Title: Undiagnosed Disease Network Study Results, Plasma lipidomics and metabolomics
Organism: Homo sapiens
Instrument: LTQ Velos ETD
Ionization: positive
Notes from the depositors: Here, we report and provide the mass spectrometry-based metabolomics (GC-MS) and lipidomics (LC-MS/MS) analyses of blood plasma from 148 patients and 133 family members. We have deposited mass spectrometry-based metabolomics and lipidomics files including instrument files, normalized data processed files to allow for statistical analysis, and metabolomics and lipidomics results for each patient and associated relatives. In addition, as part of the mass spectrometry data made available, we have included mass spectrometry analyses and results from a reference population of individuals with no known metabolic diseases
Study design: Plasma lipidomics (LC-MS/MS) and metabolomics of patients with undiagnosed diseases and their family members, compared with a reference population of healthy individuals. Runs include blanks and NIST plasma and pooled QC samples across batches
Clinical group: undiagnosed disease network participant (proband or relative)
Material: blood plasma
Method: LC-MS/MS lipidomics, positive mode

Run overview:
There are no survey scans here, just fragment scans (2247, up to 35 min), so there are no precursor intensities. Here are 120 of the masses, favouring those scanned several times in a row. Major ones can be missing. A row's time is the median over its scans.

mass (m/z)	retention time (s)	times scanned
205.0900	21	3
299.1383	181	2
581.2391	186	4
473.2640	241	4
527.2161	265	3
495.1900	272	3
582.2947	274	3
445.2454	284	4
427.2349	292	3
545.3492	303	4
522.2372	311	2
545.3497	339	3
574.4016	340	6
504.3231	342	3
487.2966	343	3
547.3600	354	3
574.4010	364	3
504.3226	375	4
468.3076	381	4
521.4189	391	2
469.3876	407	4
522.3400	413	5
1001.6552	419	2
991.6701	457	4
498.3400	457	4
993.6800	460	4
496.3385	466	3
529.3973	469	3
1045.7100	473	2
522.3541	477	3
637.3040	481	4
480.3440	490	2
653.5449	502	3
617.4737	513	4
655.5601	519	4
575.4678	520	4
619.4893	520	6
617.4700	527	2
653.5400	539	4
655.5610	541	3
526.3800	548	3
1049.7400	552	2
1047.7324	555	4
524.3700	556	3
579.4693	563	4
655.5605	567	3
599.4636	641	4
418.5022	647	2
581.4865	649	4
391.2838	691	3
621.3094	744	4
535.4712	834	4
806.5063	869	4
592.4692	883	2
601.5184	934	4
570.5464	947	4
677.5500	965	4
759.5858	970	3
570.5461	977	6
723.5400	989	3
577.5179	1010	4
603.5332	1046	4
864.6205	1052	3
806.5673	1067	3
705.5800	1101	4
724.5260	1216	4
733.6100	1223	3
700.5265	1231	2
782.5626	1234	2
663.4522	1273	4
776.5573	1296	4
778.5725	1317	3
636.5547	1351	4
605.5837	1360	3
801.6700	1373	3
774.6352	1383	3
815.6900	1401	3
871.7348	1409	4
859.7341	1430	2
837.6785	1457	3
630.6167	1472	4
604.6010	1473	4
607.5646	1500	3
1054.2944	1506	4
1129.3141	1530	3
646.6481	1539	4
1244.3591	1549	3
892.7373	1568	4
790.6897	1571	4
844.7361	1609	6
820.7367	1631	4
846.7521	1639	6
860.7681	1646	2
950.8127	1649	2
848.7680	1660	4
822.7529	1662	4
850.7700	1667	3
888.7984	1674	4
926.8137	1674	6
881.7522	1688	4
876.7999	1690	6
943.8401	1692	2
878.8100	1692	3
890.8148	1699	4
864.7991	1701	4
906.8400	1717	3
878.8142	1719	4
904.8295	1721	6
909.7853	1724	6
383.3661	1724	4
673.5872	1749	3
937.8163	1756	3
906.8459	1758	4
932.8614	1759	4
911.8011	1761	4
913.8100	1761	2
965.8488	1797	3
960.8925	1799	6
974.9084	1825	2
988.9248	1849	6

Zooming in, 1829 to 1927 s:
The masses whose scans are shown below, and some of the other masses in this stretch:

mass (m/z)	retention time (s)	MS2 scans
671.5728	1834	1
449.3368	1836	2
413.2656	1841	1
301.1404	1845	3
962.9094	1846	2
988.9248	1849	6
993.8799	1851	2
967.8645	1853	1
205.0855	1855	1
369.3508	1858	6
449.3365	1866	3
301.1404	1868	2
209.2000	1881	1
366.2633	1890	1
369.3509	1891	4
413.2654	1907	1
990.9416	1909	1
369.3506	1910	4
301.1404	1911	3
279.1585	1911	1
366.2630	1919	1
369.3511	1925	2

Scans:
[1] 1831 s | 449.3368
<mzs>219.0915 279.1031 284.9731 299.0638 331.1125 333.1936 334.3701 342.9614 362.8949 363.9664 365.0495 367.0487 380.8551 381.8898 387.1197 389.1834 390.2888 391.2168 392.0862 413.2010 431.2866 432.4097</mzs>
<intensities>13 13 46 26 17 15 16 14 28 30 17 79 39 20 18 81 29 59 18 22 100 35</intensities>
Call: Ion formula probably C26H45N2O4+. This scan alone may not settle the call. Some main peaks are unassigned, so the spectrum may be mixed.

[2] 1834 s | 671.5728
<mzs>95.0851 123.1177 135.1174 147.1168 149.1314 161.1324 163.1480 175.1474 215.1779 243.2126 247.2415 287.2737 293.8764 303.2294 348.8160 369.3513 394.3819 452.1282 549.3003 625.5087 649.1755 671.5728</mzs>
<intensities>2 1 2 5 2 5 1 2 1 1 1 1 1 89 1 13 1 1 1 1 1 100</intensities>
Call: A weak lead: CE 18:2, C45H76O2, [M+Na]+. (p = 0.57).
Annotated peaks: m/z 147.1168 C11H15+; m/z 161.1324 C12H17+; m/z 303.2294 C18H32NaO2+; m/z 369.3513 C27H45+; m/z 671.5728 C45H76NaO2+ (precursor)

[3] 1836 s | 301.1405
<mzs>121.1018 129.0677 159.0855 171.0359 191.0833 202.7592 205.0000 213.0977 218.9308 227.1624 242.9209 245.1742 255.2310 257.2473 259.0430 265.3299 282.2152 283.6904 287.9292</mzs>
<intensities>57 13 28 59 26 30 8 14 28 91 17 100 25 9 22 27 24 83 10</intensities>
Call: Ion formula probably C16H22NaO4+. This scan alone may not settle the call. Some main peaks are unassigned, so the spectrum may be mixed.

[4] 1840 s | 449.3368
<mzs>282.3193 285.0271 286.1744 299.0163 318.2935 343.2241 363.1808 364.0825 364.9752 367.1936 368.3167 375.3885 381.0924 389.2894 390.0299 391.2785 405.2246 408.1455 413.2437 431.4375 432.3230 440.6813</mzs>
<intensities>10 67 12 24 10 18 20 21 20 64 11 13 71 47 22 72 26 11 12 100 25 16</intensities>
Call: Ion formula probably C26H45N2O4+. This scan alone may not settle the call. Some main peaks are unassigned, so the spectrum may be mixed.

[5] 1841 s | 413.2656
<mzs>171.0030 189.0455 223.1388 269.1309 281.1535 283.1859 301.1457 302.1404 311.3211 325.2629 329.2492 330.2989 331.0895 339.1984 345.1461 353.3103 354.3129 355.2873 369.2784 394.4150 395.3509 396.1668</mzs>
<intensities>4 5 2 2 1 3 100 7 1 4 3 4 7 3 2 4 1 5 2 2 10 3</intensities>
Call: Likely formula C24H38O4 ([M+Na]+, ion C24H38NaO4+). Some main peaks are unassigned, so the spectrum may be mixed.

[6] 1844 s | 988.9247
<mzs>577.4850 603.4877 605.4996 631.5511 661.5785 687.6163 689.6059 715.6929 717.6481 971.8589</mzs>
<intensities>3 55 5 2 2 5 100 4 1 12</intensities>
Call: Ion formula probably C63H122NO6+.
Annotated peaks: m/z 689.6059 C44H81O5+

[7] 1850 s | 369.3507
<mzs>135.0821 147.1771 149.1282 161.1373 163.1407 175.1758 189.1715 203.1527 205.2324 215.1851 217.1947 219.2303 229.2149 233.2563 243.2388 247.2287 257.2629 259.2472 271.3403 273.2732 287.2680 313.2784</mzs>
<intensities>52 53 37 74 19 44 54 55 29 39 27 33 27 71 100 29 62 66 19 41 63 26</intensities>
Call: The ion is C27H45+. This scan alone may not settle the call. Some main peaks are unassigned, so the spectrum may be mixed.

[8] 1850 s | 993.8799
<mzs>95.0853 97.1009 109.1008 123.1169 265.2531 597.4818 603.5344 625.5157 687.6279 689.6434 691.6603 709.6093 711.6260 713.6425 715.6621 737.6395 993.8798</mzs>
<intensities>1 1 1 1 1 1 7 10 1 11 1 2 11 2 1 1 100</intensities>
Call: Ion formula probably C63H118NaO6+.
Annotated peaks: m/z 95.0853 C7H11+; m/z 97.1009 C7H13+; m/z 109.1008 C8H13+; m/z 123.1169 C9H15+; m/z 265.2531 C18H33O+; m/z 603.5344 C39H71O4+; m/z 625.5157 C39H70NaO4+; m/z 691.6603 C45H87O4+; m/z 709.6093 C45H82NaO4+; m/z 737.6395 C47H86NaO4+; m/z 993.8798 C63H118NaO6+ (precursor)

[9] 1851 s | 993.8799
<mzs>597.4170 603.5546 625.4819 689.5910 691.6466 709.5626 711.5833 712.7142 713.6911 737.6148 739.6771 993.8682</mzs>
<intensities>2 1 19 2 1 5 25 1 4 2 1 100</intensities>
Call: The ion is C63H118NaO6+. This scan alone may not settle the call.

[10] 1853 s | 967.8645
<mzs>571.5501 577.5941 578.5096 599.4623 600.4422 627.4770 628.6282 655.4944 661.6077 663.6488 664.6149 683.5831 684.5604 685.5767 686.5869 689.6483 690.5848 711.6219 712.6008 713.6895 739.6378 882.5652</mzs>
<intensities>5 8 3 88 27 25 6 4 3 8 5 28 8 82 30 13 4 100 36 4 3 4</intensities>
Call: Ion formula probably C63H115O6+. This scan alone may not settle the call.

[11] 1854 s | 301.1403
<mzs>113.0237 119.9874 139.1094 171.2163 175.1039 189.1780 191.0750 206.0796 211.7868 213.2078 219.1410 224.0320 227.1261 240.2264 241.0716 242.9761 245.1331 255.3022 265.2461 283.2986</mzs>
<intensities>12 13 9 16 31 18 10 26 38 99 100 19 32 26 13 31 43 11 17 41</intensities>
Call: Ion formula probably C16H22NaO4+. This scan alone may not settle the call. Some main peaks are unassigned, so the spectrum may be mixed.

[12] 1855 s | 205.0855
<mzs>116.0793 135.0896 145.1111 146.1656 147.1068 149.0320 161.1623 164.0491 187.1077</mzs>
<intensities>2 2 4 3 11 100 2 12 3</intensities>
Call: Ion formula probably C12H13O3+. This scan alone may not settle the call. Some main peaks are unassigned, so the spectrum may be mixed.

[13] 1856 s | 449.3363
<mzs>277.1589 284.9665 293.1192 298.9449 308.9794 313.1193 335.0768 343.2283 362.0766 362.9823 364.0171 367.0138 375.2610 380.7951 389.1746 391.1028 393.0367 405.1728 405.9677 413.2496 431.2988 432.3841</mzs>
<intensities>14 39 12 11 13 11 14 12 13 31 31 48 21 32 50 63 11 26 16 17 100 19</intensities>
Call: Ion formula probably C26H45N2O4+. This scan alone may not settle the call. Some main peaks are unassigned, so the spectrum may be mixed.

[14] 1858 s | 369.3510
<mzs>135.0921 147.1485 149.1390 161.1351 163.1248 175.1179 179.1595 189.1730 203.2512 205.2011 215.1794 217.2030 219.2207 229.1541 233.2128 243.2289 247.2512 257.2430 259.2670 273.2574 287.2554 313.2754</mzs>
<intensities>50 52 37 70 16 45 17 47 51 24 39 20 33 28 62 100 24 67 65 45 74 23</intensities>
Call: The ion is C27H45+. This scan alone may not settle the call. Some main peaks are unassigned, so the spectrum may be mixed.

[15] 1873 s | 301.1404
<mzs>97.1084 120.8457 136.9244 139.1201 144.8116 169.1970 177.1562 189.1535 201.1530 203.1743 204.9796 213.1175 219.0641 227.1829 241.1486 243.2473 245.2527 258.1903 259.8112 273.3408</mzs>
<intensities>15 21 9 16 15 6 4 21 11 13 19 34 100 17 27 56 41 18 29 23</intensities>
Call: Ion formula probably C16H22NaO4+. Some main peaks are unassigned, so the spectrum may be mixed.

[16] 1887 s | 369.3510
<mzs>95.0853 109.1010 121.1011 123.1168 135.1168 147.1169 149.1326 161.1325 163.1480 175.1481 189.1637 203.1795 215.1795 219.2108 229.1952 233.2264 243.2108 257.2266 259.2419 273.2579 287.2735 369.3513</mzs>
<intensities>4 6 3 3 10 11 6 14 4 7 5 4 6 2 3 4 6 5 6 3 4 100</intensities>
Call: The ion is C27H45+. (p = 1.00). Likely class: Steroids and steroid derivatives.
Annotated peaks: m/z 95.0853 C7H11+; m/z 109.1010 C8H13+; m/z 121.1011 C9H13+; m/z 123.1168 C9H15+; m/z 135.1168 C10H15+; m/z 147.1169 C11H15+; m/z 149.1326 C11H17+; m/z 161.1325 C12H17+; m/z 163.1480 C12H19+; m/z 175.1481 C13H19+; m/z 189.1637 C14H21+; m/z 203.1795 C15H23+; m/z 215.1795 C16H23+; m/z 219.2108 C16H27+; m/z 229.1952 C17H25+; m/z 233.2264 C17H29+; m/z 243.2108 C18H27+; m/z 257.2266 C19H29+; m/z 259.2419 C19H31+; m/z 273.2579 C20H33+ (loss of C7H12); m/z 287.2735 C21H35+ (loss of C6H10); m/z 369.3513 C27H45+ (precursor)

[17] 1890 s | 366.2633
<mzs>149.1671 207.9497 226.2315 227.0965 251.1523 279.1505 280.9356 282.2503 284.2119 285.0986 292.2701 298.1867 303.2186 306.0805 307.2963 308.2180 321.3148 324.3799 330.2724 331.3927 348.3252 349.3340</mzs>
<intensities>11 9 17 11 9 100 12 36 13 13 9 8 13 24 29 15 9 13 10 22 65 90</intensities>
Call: Ion formula probably C21H36NO4+. This scan alone may not settle the call. Some main peaks are unassigned, so the spectrum may be mixed.

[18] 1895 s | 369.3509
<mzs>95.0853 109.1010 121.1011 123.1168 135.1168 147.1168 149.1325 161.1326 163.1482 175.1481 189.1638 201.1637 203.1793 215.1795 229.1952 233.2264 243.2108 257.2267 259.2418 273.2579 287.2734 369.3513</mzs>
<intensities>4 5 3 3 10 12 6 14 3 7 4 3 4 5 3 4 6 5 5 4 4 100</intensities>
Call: The ion is C27H45+. (p = 1.00).
Annotated peaks: m/z 95.0853 C7H11+; m/z 109.1010 C8H13+; m/z 121.1011 C9H13+; m/z 123.1168 C9H15+; m/z 135.1168 C10H15+; m/z 147.1168 C11H15+; m/z 149.1325 C11H17+; m/z 161.1326 C12H17+; m/z 163.1482 C12H19+; m/z 175.1481 C13H19+; m/z 189.1638 C14H21+; m/z 201.1637 C15H21+; m/z 203.1793 C15H23+; m/z 215.1795 C16H23+; m/z 229.1952 C17H25+; m/z 233.2264 C17H29+; m/z 243.2108 C18H27+; m/z 257.2267 C19H29+; m/z 259.2418 C19H31+; m/z 273.2579 C20H33+ (loss of C7H12); m/z 287.2734 C21H35+ (loss of C6H10); m/z 369.3513 C27H45+ (precursor)

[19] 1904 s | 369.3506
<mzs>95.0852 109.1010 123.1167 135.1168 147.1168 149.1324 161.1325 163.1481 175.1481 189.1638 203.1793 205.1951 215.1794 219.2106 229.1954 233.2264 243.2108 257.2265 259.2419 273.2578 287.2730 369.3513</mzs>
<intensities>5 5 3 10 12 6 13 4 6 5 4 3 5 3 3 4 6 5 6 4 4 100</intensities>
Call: The ion is C27H45+. (p = 1.00). Likely class: Steroids and steroid derivatives.
Annotated peaks: m/z 95.0852 C7H11+; m/z 109.1010 C8H13+; m/z 123.1167 C9H15+; m/z 135.1168 C10H15+; m/z 147.1168 C11H15+; m/z 149.1324 C11H17+; m/z 161.1325 C12H17+; m/z 163.1481 C12H19+; m/z 175.1481 C13H19+; m/z 189.1638 C14H21+; m/z 203.1793 C15H23+; m/z 205.1951 C15H25+; m/z 215.1794 C16H23+; m/z 219.2106 C16H27+; m/z 229.1954 C17H25+; m/z 233.2264 C17H29+; m/z 243.2108 C18H27+; m/z 257.2265 C19H29+; m/z 259.2419 C19H31+; m/z 273.2578 C20H33+ (loss of C7H12); m/z 287.2730 C21H35+ (loss of C6H10); m/z 369.3513 C27H45+ (precursor)

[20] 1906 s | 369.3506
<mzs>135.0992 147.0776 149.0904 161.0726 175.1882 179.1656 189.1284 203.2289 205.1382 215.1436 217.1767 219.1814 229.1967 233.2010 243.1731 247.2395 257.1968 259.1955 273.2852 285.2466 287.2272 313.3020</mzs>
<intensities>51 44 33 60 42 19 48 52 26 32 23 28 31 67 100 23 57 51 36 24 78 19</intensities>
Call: The ion is C27H45+. This scan alone may not settle the call. Some main peaks are unassigned, so the spectrum may be mixed.

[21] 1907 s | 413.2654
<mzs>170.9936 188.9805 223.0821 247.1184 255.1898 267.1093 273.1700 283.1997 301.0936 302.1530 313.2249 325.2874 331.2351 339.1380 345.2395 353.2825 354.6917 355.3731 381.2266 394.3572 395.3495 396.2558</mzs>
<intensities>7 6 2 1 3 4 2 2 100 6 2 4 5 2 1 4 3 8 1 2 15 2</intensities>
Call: Ion formula probably C24H38NaO4+. This ion alone may not settle the call. Some main peaks are unassigned, so the spectrum may be mixed.

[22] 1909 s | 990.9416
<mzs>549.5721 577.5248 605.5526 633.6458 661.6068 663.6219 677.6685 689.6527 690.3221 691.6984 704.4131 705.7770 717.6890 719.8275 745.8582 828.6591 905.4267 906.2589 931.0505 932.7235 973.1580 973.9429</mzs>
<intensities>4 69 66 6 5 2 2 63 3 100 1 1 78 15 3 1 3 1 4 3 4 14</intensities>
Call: The ion is C63H124NO6+. This scan alone may not settle the call.

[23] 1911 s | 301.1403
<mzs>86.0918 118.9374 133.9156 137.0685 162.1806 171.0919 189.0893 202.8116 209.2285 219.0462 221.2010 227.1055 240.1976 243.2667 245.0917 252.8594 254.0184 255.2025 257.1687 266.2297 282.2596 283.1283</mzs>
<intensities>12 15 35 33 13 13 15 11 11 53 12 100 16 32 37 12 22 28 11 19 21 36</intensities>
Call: Ion formula probably C16H22NaO4+. This scan alone may not settle the call. Some main peaks are unassigned, so the spectrum may be mixed.

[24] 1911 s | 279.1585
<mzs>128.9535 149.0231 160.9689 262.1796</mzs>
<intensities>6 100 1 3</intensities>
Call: Likely formula C16H22O4 ([M+H]+, ion C16H23O4+). (p = 0.98).
Annotated peaks: m/z 149.0231 C8H5O3+

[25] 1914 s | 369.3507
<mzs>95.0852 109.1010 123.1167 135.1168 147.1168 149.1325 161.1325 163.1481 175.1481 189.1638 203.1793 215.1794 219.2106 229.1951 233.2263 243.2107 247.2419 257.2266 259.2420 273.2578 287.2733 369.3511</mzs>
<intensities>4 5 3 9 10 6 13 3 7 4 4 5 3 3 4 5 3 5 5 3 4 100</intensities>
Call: The ion is C27H45+. (p = 1.00).
Annotated peaks: m/z 95.0852 C7H11+; m/z 109.1010 C8H13+; m/z 123.1167 C9H15+; m/z 135.1168 C10H15+; m/z 147.1168 C11H15+; m/z 149.1325 C11H17+; m/z 161.1325 C12H17+; m/z 163.1481 C12H19+; m/z 175.1481 C13H19+; m/z 189.1638 C14H21+; m/z 203.1793 C15H23+; m/z 215.1794 C16H23+; m/z 219.2106 C16H27+; m/z 229.1951 C17H25+; m/z 233.2263 C17H29+; m/z 243.2107 C18H27+; m/z 247.2419 C18H31+; m/z 257.2266 C19H29+; m/z 259.2420 C19H31+; m/z 273.2578 C20H33+ (loss of C7H12); m/z 287.2733 C21H35+ (loss of C6H10); m/z 369.3511 C27H45+ (precursor)

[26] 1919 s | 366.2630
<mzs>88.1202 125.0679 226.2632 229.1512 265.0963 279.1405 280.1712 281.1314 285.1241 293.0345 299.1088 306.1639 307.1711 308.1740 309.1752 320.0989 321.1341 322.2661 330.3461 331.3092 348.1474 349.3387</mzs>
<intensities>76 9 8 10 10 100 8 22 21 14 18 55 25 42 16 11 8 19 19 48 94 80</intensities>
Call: Ion formula probably C21H36NO4+. Some main peaks are unassigned, so the spectrum may be mixed.

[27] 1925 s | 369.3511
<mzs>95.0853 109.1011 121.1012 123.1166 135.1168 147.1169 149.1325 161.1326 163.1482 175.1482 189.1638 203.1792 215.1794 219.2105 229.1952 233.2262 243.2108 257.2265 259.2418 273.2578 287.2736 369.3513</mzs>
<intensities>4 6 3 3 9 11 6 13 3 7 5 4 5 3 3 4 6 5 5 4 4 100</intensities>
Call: The ion is C27H45+. (p = 1.00). Likely class: Steroids and steroid derivatives.
Annotated peaks: m/z 95.0853 C7H11+; m/z 109.1011 C8H13+; m/z 121.1012 C9H13+; m/z 123.1166 C9H15+; m/z 135.1168 C10H15+; m/z 147.1169 C11H15+; m/z 149.1325 C11H17+; m/z 161.1326 C12H17+; m/z 163.1482 C12H19+; m/z 175.1482 C13H19+; m/z 189.1638 C14H21+; m/z 203.1792 C15H23+; m/z 215.1794 C16H23+; m/z 219.2105 C16H27+; m/z 229.1952 C17H25+; m/z 233.2262 C17H29+; m/z 243.2108 C18H27+; m/z 257.2265 C19H29+; m/z 259.2418 C19H31+; m/z 273.2578 C20H33+ (loss of C7H12); m/z 287.2736 C21H35+ (loss of C6H10); m/z 369.3513 C27H45+ (precursor)

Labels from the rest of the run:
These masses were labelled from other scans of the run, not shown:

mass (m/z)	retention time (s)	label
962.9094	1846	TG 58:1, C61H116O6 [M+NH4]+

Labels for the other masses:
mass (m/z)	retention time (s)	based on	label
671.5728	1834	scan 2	tentatively CE 18:2, C45H76O2 [M+Na]+
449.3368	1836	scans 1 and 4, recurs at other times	tentatively C26H45N2O4+ (the spectrum may be mixed) (perhaps background, or a peak's tail)
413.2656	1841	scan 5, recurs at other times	probably C24H38O4 [M+Na]+ (the spectrum may be mixed) (perhaps background, or a peak's tail)
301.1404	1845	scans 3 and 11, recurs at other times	tentatively C16H22NaO4+ (the spectrum may be mixed) (perhaps background, or a peak's tail)
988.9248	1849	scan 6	tentatively C63H122NO6+
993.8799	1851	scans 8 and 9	tentatively C63H118NaO6+
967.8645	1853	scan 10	tentatively C63H115O6+
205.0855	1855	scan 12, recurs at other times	tentatively C12H13O3+ (the spectrum may be mixed) (perhaps background, or a peak's tail)
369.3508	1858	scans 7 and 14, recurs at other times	probably C27H45+ (the spectrum may be mixed) (perhaps background, or a peak's tail)
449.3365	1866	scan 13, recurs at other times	tentatively C26H45N2O4+ (the spectrum may be mixed) (perhaps background, or a peak's tail)
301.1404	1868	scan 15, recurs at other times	tentatively C16H22NaO4+ (the spectrum may be mixed) (perhaps background, or a peak's tail)
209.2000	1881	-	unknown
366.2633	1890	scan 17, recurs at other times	tentatively C21H36NO4+ (the spectrum may be mixed) (perhaps background, or a peak's tail)
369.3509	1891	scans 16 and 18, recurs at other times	C27H45+ (perhaps background, or a peak's tail)
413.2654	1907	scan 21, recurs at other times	tentatively C24H38NaO4+ (the spectrum may be mixed) (perhaps background, or a peak's tail)
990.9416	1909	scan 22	probably C63H124NO6+
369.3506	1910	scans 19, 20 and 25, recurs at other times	C27H45+ (perhaps background, or a peak's tail)
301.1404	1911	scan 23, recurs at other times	tentatively C16H22NaO4+ (the spectrum may be mixed) (perhaps background, or a peak's tail)
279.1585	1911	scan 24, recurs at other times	probably C16H22O4 [M+H]+ (perhaps background, or a peak's tail)
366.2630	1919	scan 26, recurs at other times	tentatively C21H36NO4+ (the spectrum may be mixed) (perhaps background, or a peak's tail)
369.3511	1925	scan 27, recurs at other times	C27H45+ (perhaps background, or a peak's tail)